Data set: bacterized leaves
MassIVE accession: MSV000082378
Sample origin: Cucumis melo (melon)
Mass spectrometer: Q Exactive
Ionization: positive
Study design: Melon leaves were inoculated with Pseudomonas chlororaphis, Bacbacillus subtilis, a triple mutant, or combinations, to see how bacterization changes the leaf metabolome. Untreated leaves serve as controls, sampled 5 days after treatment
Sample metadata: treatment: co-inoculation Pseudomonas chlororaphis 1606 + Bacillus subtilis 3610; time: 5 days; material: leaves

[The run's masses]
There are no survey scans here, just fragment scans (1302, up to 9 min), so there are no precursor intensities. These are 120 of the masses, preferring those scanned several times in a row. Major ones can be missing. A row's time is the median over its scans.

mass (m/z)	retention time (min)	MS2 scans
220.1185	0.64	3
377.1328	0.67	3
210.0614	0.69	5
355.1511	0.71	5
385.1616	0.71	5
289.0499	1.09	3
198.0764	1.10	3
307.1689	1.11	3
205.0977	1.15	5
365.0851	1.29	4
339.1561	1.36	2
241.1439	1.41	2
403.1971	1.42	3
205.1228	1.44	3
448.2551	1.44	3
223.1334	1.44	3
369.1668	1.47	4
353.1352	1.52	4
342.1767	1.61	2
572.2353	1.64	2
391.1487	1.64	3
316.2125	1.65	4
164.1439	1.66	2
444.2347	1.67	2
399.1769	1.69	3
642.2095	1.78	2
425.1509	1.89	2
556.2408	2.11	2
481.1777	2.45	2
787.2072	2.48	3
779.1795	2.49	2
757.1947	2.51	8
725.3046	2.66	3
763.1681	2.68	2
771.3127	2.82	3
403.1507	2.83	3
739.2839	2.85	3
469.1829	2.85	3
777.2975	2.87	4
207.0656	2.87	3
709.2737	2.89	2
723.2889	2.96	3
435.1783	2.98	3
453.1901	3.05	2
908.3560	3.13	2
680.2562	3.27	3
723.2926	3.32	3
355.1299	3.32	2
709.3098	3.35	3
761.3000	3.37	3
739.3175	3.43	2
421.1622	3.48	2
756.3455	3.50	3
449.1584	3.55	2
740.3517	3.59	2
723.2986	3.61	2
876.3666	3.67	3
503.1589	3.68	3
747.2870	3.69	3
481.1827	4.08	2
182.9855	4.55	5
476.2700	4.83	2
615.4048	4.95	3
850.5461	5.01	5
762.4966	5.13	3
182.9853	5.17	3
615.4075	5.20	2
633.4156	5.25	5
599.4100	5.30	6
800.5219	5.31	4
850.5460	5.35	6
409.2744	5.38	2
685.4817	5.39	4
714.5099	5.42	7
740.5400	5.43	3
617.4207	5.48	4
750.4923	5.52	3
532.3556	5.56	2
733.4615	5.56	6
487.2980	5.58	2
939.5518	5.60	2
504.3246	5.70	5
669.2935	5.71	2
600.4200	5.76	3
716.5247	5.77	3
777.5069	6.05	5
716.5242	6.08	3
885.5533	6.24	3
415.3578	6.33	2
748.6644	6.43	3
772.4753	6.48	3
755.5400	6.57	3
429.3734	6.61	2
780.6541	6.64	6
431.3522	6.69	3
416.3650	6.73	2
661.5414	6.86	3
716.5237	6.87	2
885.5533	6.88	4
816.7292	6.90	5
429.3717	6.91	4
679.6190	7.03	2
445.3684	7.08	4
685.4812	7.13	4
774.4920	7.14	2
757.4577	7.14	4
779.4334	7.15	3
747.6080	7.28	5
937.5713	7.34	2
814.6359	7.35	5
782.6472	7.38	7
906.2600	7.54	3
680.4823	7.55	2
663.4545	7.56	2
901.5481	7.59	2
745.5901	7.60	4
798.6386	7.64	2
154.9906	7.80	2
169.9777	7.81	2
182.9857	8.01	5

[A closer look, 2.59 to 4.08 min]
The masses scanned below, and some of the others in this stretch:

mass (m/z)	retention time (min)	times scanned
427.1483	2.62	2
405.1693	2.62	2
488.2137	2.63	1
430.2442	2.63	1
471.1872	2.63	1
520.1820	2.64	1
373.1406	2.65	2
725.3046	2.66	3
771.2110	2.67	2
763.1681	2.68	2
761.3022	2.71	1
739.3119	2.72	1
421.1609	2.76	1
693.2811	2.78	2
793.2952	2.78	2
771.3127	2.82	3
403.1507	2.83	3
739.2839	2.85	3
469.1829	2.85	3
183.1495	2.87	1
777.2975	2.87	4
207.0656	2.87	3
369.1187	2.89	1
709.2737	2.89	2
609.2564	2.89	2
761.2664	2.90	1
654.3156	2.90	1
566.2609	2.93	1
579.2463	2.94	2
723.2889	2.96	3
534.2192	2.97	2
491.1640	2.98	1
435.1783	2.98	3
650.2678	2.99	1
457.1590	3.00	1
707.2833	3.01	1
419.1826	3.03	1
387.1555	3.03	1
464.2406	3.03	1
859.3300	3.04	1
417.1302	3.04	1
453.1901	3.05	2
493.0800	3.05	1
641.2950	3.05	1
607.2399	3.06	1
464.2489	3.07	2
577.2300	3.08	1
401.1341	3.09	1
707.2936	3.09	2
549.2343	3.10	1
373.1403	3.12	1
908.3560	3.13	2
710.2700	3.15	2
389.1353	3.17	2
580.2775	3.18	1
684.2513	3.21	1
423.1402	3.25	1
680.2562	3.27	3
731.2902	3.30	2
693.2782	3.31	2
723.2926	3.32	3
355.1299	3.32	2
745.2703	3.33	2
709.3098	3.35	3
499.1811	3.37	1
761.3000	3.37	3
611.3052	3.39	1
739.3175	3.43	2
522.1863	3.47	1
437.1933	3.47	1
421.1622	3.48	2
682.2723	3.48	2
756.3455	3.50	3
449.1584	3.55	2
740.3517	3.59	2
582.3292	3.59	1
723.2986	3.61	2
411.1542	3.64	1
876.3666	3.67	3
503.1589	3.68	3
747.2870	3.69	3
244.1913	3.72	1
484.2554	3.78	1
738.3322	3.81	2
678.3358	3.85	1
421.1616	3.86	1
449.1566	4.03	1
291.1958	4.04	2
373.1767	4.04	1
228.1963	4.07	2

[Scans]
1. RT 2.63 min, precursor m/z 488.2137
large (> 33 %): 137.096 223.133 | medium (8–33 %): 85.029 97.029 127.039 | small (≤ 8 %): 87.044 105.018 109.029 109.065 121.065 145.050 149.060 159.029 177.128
Likely formula C22H30O11 ([M+NH4]+, ion C22H34NO11+).
Annotated peaks:
  m/z 223.133 C13H19O3+
  m/z 145.050 C6H9O4+
  m/z 137.096 C9H13O+
  m/z 127.039 C6H7O3+
  m/z 121.065 C8H9O+
  m/z 109.065 C7H9O+
  m/z 109.029 C6H5O2+
  m/z 105.018 C3H5O4+
  m/z 97.029 C5H5O2+
  m/z 87.044 C4H7O2+
  m/z 85.029 C4H5O2+

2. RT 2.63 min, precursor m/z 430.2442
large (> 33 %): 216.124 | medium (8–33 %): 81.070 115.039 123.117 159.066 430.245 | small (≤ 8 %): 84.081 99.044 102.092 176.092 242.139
The ion is C21H36NO8+.
Annotated peaks:
  m/z 430.245 precursor
  m/z 242.139 C12H20NO4+ (C9H16O4 lost)
  m/z 216.124 C10H18NO4+
  m/z 159.066 C7H11O4+
  m/z 123.117 C9H15+
  m/z 115.039 C5H7O3+
  m/z 102.092 C5H12NO+
  m/z 99.044 C5H7O2+
  m/z 84.081 C5H10N+
  m/z 81.070 C6H9+

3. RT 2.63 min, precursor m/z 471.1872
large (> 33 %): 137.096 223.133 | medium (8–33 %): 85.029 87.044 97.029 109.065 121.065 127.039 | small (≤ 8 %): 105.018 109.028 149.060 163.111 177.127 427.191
Comes out with scan 1, and together they fit one molecule, C22H30O11, as [M+NH4]+ there and [M+H]+ here. So this ion is probably C22H31O11+.
Annotated peaks:
  m/z 223.133 C13H19O3+
  m/z 137.096 C9H13O+
  m/z 127.039 C6H7O3+
  m/z 121.065 C8H9O+
  m/z 109.065 C7H9O+
  m/z 109.028 C6H5O2+
  m/z 97.029 C5H5O2+
  m/z 87.044 C4H7O2+
  m/z 85.029 C4H5O2+

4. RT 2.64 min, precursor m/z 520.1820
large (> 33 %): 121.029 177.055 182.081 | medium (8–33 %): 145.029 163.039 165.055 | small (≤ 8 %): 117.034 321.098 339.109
The ion is C25H30NO11+.
Annotated peaks:
  m/z 321.098 C16H17O7+ (C9H13NO4 lost)
  m/z 182.081 C9H12NO3+
  m/z 177.055 C10H9O3+
  m/z 165.055 C9H9O3+
  m/z 163.039 C9H7O3+
  m/z 145.029 C9H5O2+
  m/z 121.029 C7H5O2+

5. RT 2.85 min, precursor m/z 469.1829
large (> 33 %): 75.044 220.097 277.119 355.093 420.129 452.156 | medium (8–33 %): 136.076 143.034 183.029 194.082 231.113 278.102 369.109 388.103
The ion is C21H29N2O10+.
Annotated peaks:
  m/z 452.156 C21H26NO10+ (NH3 lost)
  m/z 420.129 C20H22NO9+
  m/z 388.103 C19H18NO8+
  m/z 369.109 C19H17N2O6+
  m/z 355.093 C18H15N2O6+
  m/z 278.102 C14H16NO5+ (C7H13NO5 lost)
  m/z 277.119 C14H17N2O4+ (C7H12O6 lost)
  m/z 231.113 C13H15N2O2+
  m/z 220.097 C12H14NO3+
  m/z 194.082 C10H12NO3+
  m/z 183.029 C8H7O5+
  m/z 143.034 C6H7O4+
  m/z 136.076 C8H10NO+
  m/z 75.044 C3H7O2+

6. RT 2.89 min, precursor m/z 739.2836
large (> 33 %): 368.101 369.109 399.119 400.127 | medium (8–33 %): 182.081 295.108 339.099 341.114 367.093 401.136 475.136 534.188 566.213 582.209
No confident formula. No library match.

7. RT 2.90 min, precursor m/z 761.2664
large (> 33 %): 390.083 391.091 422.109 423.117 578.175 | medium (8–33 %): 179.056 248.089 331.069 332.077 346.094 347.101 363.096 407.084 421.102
Ion formula probably C36H42N4NaO13+. This ion alone may not settle the call.
Annotated peaks:
  m/z 578.175 C27H29N3NaO10+ (C9H13NO3 lost)
  m/z 422.109 C19H20NO10+
  m/z 421.102 C20H18N2NaO7+
  m/z 391.091 C19H16N2NaO6+
  m/z 390.083 C18H16NO9+
  m/z 363.096 C18H16N2NaO5+
  m/z 347.101 C18H16N2NaO4+
  m/z 346.094 C17H16NO7+
  m/z 332.077 C16H14NO7+

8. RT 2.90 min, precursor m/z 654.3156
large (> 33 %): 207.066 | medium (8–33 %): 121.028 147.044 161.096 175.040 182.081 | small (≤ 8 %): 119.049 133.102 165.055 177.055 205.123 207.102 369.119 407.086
Tentative formulas, best first: C27H55NNaO11P2+, score 0.26; C32H48NO13+, score 0.12. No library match.

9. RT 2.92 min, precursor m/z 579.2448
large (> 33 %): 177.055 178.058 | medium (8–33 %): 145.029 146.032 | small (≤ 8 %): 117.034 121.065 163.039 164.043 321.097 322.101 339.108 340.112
Ion formula probably C29H39O12+.
Annotated peaks:
  m/z 177.055 C10H9O3+
  m/z 163.039 C9H7O3+
  m/z 145.029 C9H5O2+

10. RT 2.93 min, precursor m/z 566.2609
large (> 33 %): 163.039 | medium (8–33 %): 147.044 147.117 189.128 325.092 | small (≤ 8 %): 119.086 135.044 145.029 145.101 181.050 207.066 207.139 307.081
[M+NH4]+ of C28H36O11; a weak lead is CC(=O)C=CC1=C(C)C(O)C(OC2OC(COC(=O)C=Cc3ccc(O)c(O)c3)C(O)C(O)C2O)CC1(C)C or something close to it.
Annotated peaks:
  m/z 325.092 C15H17O8+
  m/z 307.081 C15H15O7+
  m/z 189.128 C13H17O+
  m/z 181.050 C9H9O4+
  m/z 163.039 C9H7O3+
  m/z 147.117 C11H15+
  m/z 147.044 C9H7O2+
  m/z 145.101 C11H13+
Chance of each structure for C28H36O11 [M+NH4]+:
  CC(=O)C=CC1=C(C)C(O)C(OC2OC(COC(=O)C=Cc3ccc(O)c(O)c3)C(O)C(O)C2O)CC1(C)C: 0.27
  CC1=CC(=O)CC(C)(C)C1(O)C=CC(C)OC1OC(COC(=O)C=Cc2ccc(O)c(O)c2)C(O)C(O)C1O: 0.25
  none of these: 0.48

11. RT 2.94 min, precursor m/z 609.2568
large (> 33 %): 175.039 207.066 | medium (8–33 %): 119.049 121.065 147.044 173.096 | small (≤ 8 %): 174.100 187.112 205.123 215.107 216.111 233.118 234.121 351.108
Likely formula C30H40O13 ([M+H]+, ion C30H41O13+).
Annotated peaks:
  m/z 351.108 C17H19O8+
  m/z 233.118 C14H17O3+
  m/z 215.107 C14H15O2+
  m/z 207.066 C11H11O4+
  m/z 205.123 C13H17O2+
  m/z 187.112 C13H15O+
  m/z 175.039 C10H7O3+
  m/z 173.096 C12H13O+
  m/z 147.044 C9H7O2+
  m/z 121.065 C8H9O+
  m/z 119.049 C8H7O+

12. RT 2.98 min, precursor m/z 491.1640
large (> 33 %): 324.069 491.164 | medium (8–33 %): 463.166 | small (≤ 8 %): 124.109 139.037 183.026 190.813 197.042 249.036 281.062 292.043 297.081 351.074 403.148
The ion is C21H28N2NaO10+. This ion alone may not settle the call.
Annotated peaks:
  m/z 491.164 precursor
  m/z 403.148 C18H24N2NaO7+ (C3H4O3 lost)
  m/z 324.069 C12H15NNaO8+ (C9H13NO2 lost)
  m/z 297.081 C10H17O10+ (C11H11N2Na lost)
  m/z 281.062 C8H13N2O9+
  m/z 249.036 C7H9N2O8+
  m/z 197.042 C7H10NaO5+
  m/z 183.026 C6H8NaO5+

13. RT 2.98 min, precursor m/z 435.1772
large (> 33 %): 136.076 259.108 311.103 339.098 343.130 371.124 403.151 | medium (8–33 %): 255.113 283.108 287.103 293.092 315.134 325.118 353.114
Likely formula C21H26N2O8 ([M+H]+, ion C21H27N2O8+).
Annotated peaks:
  m/z 403.151 C20H23N2O7+ (CH4O lost)
  m/z 371.124 C19H19N2O6+
  m/z 353.114 C19H17N2O5+
  m/z 343.130 C18H19N2O5+ (C3H8O3 lost)
  m/z 339.098 C18H15N2O5+
  m/z 325.118 C18H17N2O4+
  m/z 315.134 C17H19N2O4+ (C4H8O4 lost)
  m/z 287.103 C15H15N2O4+ (C6H12O4 lost)
  m/z 283.108 C16H15N2O3+ (C5H12O5 lost)
  m/z 259.108 C14H15N2O3+ (C7H12O5 lost)
  m/z 255.113 C15H15N2O2+ (C6H12O6 lost)
  m/z 136.076 C8H10NO+

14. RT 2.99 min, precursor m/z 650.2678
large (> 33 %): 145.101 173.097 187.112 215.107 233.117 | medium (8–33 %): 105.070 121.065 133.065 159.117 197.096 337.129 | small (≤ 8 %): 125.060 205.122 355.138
Tentative formulas, best first: C28H44NO16+, score 0.75. If right, neutral C28H40O16, [M+NH4]+. Under C28H44NO16+: fragments: 355.138 C17H23O8+, 337.129 C17H21O7+, 233.117 C14H17O3+, 215.107 C14H15O2+, 205.122 C13H17O2+, 197.096 C14H13O+, 187.112 C13H15O+, 173.097 C12H13O+, 159.117 C12H15+, 145.101 C11H13+, 133.065 C9H9O+, 125.060 C7H9O2+, 121.065 C8H9O+, 105.070 C8H9+. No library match.

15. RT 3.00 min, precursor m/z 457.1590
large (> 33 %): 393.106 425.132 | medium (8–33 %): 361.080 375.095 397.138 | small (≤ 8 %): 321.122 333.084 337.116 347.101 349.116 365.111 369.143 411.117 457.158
Appears at about the same time as scan 13, and together they fit one molecule, C21H26N2O8, as [M+H]+ there and [M+Na]+ here. So this ion is probably C21H26N2NaO8+.
Annotated peaks:
  m/z 457.158 precursor
  m/z 425.132 C20H22N2NaO7+ (CH4O lost)
  m/z 411.117 C19H20N2NaO7+ (C2H6O lost)
  m/z 397.138 C19H22N2NaO6+ (C2H4O2 lost)
  m/z 365.111 C18H18N2NaO5+ (C3H8O3 lost)

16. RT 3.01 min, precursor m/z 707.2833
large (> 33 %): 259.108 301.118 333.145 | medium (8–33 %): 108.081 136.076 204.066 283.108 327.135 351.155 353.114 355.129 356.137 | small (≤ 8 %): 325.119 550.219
Small ions: 136.076 C8H10NO+, 108.081 C7H10N+. Tentative formulas, best first: C37H43N2O12+, score 0.32. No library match.

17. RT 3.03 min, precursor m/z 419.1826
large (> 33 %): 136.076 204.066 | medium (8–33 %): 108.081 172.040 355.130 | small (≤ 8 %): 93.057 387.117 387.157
Tentative formulas, best first: C21H27N2O7+, score 0.73. If right, neutral C21H26N2O7, [M+H]+. Under C21H27N2O7+: peaks explained: 355.130 C19H19N2O5+, 204.066 C11H10NO3+, 172.040 C10H6NO2+, 136.076 C8H10NO+, 108.081 C7H10N+. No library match.

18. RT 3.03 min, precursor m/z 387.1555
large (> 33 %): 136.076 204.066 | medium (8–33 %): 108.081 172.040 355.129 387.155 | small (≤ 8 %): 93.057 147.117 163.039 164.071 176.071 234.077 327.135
Level 4: C20H23N2O6+.
Annotated peaks:
  m/z 387.155 precursor
  m/z 355.129 C19H19N2O5+ (CH4O lost)
  m/z 204.066 C11H10NO3+ (C9H13NO3 lost)
  m/z 172.040 C10H6NO2+
  m/z 163.039 C9H7O3+
  m/z 136.076 C8H10NO+
  m/z 108.081 C7H10N+

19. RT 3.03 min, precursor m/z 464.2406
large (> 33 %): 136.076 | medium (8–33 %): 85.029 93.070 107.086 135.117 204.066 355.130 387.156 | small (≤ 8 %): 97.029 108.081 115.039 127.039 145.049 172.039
Small ions: 136.076 C8H10NO+, 135.117 C10H15+, 108.081 C7H10N+, 107.086 C8H11+, 97.029 C5H5O2+, 93.070 C7H9+, 85.029 C4H5O2+. Tentative formulas, best first: C23H34N3O7+, score 0.46; C21H39NO8P+, score 0.18. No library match.

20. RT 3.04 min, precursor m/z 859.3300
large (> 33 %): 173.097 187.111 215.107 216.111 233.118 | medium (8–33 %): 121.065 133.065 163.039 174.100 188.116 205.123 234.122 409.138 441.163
Small ions: 121.065 C8H9O+. No confident formula. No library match.

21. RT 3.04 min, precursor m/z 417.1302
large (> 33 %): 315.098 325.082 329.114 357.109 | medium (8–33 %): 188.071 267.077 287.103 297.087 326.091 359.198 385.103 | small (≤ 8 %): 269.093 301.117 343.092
Likely formula C20H20N2O8 ([M+H]+, ion C20H21N2O8+).
Annotated peaks:
  m/z 385.103 C19H17N2O7+ (CH4O lost)
  m/z 357.109 C18H17N2O6+ (C2H4O2 lost)
  m/z 343.092 C17H15N2O6+ (C3H6O2 lost)
  m/z 329.114 C17H17N2O5+ (C3H4O3 lost)
  m/z 326.091 C17H14N2O5+•
  m/z 325.082 C17H13N2O5+ (C3H8O3 lost)
  m/z 315.098 C16H15N2O5+ (C4H6O3 lost)
  m/z 297.087 C16H13N2O4+ (C4H8O4 lost)
  m/z 287.103 C15H15N2O4+ (C5H6O4 lost)
  m/z 269.093 C15H13N2O3+ (C5H8O5 lost)
  m/z 267.077 C15H11N2O3+ (C5H10O5 lost)
  m/z 188.071 C11H10NO2+

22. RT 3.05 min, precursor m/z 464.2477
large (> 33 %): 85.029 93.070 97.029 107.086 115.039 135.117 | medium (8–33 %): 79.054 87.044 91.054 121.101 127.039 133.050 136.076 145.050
The ion is C21H38NO10+. Likely class: Prenol lipids.
Annotated peaks:
  m/z 145.050 C6H9O4+
  m/z 135.117 C10H15+
  m/z 133.050 C5H9O4+
  m/z 127.039 C6H7O3+
  m/z 121.101 C9H13+
  m/z 115.039 C5H7O3+
  m/z 107.086 C8H11+
  m/z 97.029 C5H5O2+
  m/z 93.070 C7H9+
  m/z 91.054 C7H7+
  m/z 87.044 C4H7O2+
  m/z 85.029 C4H5O2+
  m/z 79.054 C6H7+

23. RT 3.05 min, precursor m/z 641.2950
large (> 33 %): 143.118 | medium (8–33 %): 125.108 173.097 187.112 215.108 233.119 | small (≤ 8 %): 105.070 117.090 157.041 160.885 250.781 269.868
Small ions: 143.118 C7H15N2O+, 125.108 C7H13N2+, 105.070 C8H9+. No confident formula. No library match.

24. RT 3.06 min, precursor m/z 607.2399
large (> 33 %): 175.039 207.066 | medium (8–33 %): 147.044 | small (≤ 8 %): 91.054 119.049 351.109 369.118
The ion is C30H39O13+.
Annotated peaks:
  m/z 351.109 C17H19O8+
  m/z 207.066 C11H11O4+
  m/z 175.039 C10H7O3+
  m/z 147.044 C9H7O2+
  m/z 119.049 C8H7O+

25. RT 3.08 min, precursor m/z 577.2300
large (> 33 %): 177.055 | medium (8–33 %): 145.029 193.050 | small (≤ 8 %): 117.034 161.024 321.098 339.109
Ion formula probably C29H37O12+.
Annotated peaks:
  m/z 321.098 C16H17O7+
  m/z 193.050 C10H9O4+
  m/z 177.055 C10H9O3+
  m/z 145.029 C9H5O2+

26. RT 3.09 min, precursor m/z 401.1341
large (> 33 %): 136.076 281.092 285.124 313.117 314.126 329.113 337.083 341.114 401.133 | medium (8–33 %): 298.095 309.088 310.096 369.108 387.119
Precursor loses CH4O to 369.108, C2H4O2 to 341.114. Small ions: 136.076 C8H10NO+. No confident formula. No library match.

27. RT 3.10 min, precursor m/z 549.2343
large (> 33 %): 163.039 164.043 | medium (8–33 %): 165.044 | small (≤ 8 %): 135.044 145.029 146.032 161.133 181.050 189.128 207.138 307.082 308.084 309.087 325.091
The ion is C28H37O11+.
Annotated peaks:
  m/z 163.039 C9H7O3+
  m/z 145.029 C9H5O2+
  m/z 135.044 C8H7O2+

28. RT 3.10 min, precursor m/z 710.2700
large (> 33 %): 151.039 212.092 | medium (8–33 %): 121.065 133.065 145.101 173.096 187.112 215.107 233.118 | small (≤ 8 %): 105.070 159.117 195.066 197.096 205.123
Ion formula probably C33H44NO16+.
Annotated peaks:
  m/z 233.118 C14H17O3+
  m/z 215.107 C14H15O2+
  m/z 212.092 C10H14NO4+
  m/z 205.123 C13H17O2+
  m/z 197.096 C14H13O+
  m/z 195.066 C10H11O4+
  m/z 187.112 C13H15O+
  m/z 173.096 C12H13O+
  m/z 159.117 C12H15+
  m/z 151.039 C8H7O3+
  m/z 145.101 C11H13+
  m/z 133.065 C9H9O+
  m/z 121.065 C8H9O+
  m/z 105.070 C8H9+

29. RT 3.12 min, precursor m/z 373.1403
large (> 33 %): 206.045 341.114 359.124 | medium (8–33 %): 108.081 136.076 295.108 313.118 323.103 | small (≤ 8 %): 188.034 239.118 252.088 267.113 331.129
Likely formula C19H20N2O6 ([M+H]+, ion C19H21N2O6+).
Annotated peaks:
  m/z 359.124 C18H19N2O6+ (CH2 lost)
  m/z 341.114 C18H17N2O5+ (CH4O lost)
  m/z 323.103 C18H15N2O4+
  m/z 313.118 C17H17N2O4+ (C2H4O2 lost)
  m/z 295.108 C17H15N2O3+ (C2H6O3 lost)
  m/z 267.113 C16H15N2O2+ (C3H6O4 lost)
  m/z 206.045 C10H8NO4+ (C9H13NO2 lost)
  m/z 188.034 C10H6NO3+ (C9H15NO3 lost)
  m/z 136.076 C8H10NO+
  m/z 108.081 C7H10N+

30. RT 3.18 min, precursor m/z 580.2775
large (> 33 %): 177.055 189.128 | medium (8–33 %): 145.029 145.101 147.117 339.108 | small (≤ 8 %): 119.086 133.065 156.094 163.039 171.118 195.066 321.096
Likely formula C29H38O11 ([M+NH4]+, ion C29H42NO11+). Likely class: Prenol lipids.
Annotated peaks:
  m/z 339.108 C16H19O8+
  m/z 321.096 C16H17O7+
  m/z 189.128 C13H17O+
  m/z 177.055 C10H9O3+
  m/z 147.117 C11H15+
  m/z 145.101 C11H13+
  m/z 145.029 C9H5O2+

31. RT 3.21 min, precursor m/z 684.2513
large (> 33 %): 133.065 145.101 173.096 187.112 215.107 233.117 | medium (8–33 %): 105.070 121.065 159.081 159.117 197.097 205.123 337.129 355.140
Ion formula probably C31H42NO16+.
Annotated peaks:
  m/z 355.140 C17H23O8+
  m/z 337.129 C17H21O7+
  m/z 233.117 C14H17O3+
  m/z 215.107 C14H15O2+
  m/z 205.123 C13H17O2+
  m/z 197.097 C14H13O+
  m/z 187.112 C13H15O+
  m/z 173.096 C12H13O+
  m/z 159.117 C12H15+
  m/z 159.081 C11H11O+
  m/z 145.101 C11H13+
  m/z 133.065 C9H9O+
  m/z 121.065 C8H9O+
  m/z 105.070 C8H9+

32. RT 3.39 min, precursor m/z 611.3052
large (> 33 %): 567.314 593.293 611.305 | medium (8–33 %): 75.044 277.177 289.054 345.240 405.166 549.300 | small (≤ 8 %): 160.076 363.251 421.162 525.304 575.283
Likely formula C29H48O12 ([M+Na]+, ion C29H48NaO12+).
Annotated peaks:
  m/z 611.305 precursor
  m/z 593.293 C29H46NaO11+ (H2O lost)
  m/z 567.314 C28H48NaO10+ (CO2 lost)
  m/z 525.304 C26H46NaO9+ (C3H2O3 lost)
  m/z 363.251 C20H36NaO4+
  m/z 345.240 C20H34NaO3+
  m/z 289.054 C9H14NaO9+
  m/z 277.177 C15H26NaO3+
  m/z 75.044 C3H7O2+

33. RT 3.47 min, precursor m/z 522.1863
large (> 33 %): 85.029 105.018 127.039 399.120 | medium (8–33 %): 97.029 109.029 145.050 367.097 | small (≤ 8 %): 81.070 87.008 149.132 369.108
Small ions: 149.132 C11H17+, 145.050 C6H9O4+, 127.039 C6H7O3+, 109.029 C6H5O2+, 105.018 C3H5O4+, 97.029 C5H5O2+, 87.008 C3H3O3+, 85.029 C4H5O2+. No confident formula. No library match.

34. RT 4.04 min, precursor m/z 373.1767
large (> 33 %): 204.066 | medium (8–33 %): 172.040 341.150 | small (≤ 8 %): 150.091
Ion formula probably C20H25N2O5+.
Annotated peaks:
  m/z 341.150 C19H21N2O4+ (CH4O lost)
  m/z 204.066 C11H10NO3+ (C9H15NO2 lost)
  m/z 172.040 C10H6NO2+
  m/z 150.091 C9H12NO+

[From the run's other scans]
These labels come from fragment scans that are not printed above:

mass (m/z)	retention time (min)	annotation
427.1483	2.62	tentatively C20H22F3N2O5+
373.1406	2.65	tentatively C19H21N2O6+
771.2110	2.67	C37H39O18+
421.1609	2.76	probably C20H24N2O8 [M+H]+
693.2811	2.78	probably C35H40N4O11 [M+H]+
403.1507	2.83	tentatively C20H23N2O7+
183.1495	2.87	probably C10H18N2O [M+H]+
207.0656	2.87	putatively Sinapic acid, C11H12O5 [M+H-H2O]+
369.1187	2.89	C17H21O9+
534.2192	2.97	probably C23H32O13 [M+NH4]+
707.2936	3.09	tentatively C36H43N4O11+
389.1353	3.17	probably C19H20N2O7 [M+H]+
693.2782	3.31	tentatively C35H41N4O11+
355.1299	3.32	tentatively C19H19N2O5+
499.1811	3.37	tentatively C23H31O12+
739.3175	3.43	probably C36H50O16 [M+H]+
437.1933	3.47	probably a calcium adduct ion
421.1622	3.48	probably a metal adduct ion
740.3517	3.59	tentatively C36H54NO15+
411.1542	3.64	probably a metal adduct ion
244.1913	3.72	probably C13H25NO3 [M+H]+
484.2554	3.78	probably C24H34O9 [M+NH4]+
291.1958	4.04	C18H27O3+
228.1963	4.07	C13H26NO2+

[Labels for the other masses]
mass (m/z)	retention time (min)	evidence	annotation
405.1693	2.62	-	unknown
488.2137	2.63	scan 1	probably C22H30O11 [M+NH4]+
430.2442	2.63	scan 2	C21H36NO8+
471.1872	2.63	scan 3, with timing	probably [M+H]+ of the molecule that gives 488.2137 (C22H30O11)
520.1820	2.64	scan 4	C25H30NO11+
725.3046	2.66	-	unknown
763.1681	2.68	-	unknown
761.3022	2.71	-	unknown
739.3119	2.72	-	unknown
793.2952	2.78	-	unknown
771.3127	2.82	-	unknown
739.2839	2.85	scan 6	unknown
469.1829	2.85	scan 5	C21H29N2O10+
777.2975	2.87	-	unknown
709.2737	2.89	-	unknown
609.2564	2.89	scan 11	probably C30H40O13 [M+H]+
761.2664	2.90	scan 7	tentatively C36H42N4NaO13+
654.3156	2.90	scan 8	unknown
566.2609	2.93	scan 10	tentatively CC(=O)C=CC1=C(C)C(O)C(OC2OC(COC(=O)C=Cc3ccc(O)c(O)c3)C(O)C(O)C2O)CC1(C)C or an isomer, C28H36O11 [M+NH4]+
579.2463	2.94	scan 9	tentatively C29H39O12+
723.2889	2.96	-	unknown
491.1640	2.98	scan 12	probably C21H28N2NaO10+
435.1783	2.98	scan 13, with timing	probably [M+H]+ of the molecule that gives 457.1590 (C21H26N2O8)
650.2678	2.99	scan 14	unknown
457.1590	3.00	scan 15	probably C21H26N2O8 [M+Na]+
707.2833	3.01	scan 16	unknown
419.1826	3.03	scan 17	unknown
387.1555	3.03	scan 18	C20H23N2O6+
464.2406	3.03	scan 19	unknown
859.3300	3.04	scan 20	unknown
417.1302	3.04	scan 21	probably C20H20N2O8 [M+H]+
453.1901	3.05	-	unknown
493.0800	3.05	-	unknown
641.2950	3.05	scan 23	unknown
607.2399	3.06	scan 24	C30H39O13+
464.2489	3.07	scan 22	C21H38NO10+
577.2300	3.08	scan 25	tentatively C29H37O12+
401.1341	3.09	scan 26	unknown
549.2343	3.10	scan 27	C28H37O11+
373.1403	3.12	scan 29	probably C19H20N2O6 [M+H]+
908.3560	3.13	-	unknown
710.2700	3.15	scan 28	tentatively C33H44NO16+
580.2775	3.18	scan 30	probably C29H38O11 [M+NH4]+
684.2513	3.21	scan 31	tentatively C31H42NO16+
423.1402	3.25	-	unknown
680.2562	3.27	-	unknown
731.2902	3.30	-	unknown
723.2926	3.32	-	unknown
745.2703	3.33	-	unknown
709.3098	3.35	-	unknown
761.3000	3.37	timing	probably [M+Na]+ of the molecule that gives 739.3175 (C36H50O16)
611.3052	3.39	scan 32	probably C29H48O12 [M+Na]+
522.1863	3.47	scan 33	unknown
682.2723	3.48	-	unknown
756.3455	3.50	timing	probably [M+NH4]+ of the molecule that gives 739.3175 (C36H50O16)
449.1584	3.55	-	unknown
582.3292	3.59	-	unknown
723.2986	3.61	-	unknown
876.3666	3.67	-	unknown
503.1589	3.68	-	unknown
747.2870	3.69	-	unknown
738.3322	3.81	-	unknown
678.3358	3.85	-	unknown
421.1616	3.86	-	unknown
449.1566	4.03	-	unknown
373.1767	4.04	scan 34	tentatively C20H25N2O5+

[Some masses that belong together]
- At 2.63 min, 2 masses probably come from one molecule, C22H30O11: 488.2137 [M+NH4]+ and 471.1872 [M+H]+.
- At 3.00 min, 2 masses probably come from one molecule, C21H26N2O8: 457.1590 [M+Na]+ and 435.1783 [M+H]+.
- At 3.43 min, 3 masses probably come from one molecule, C36H50O16: 739.3175 [M+H]+, 761.3000 [M+Na]+ and 756.3455 [M+NH4]+.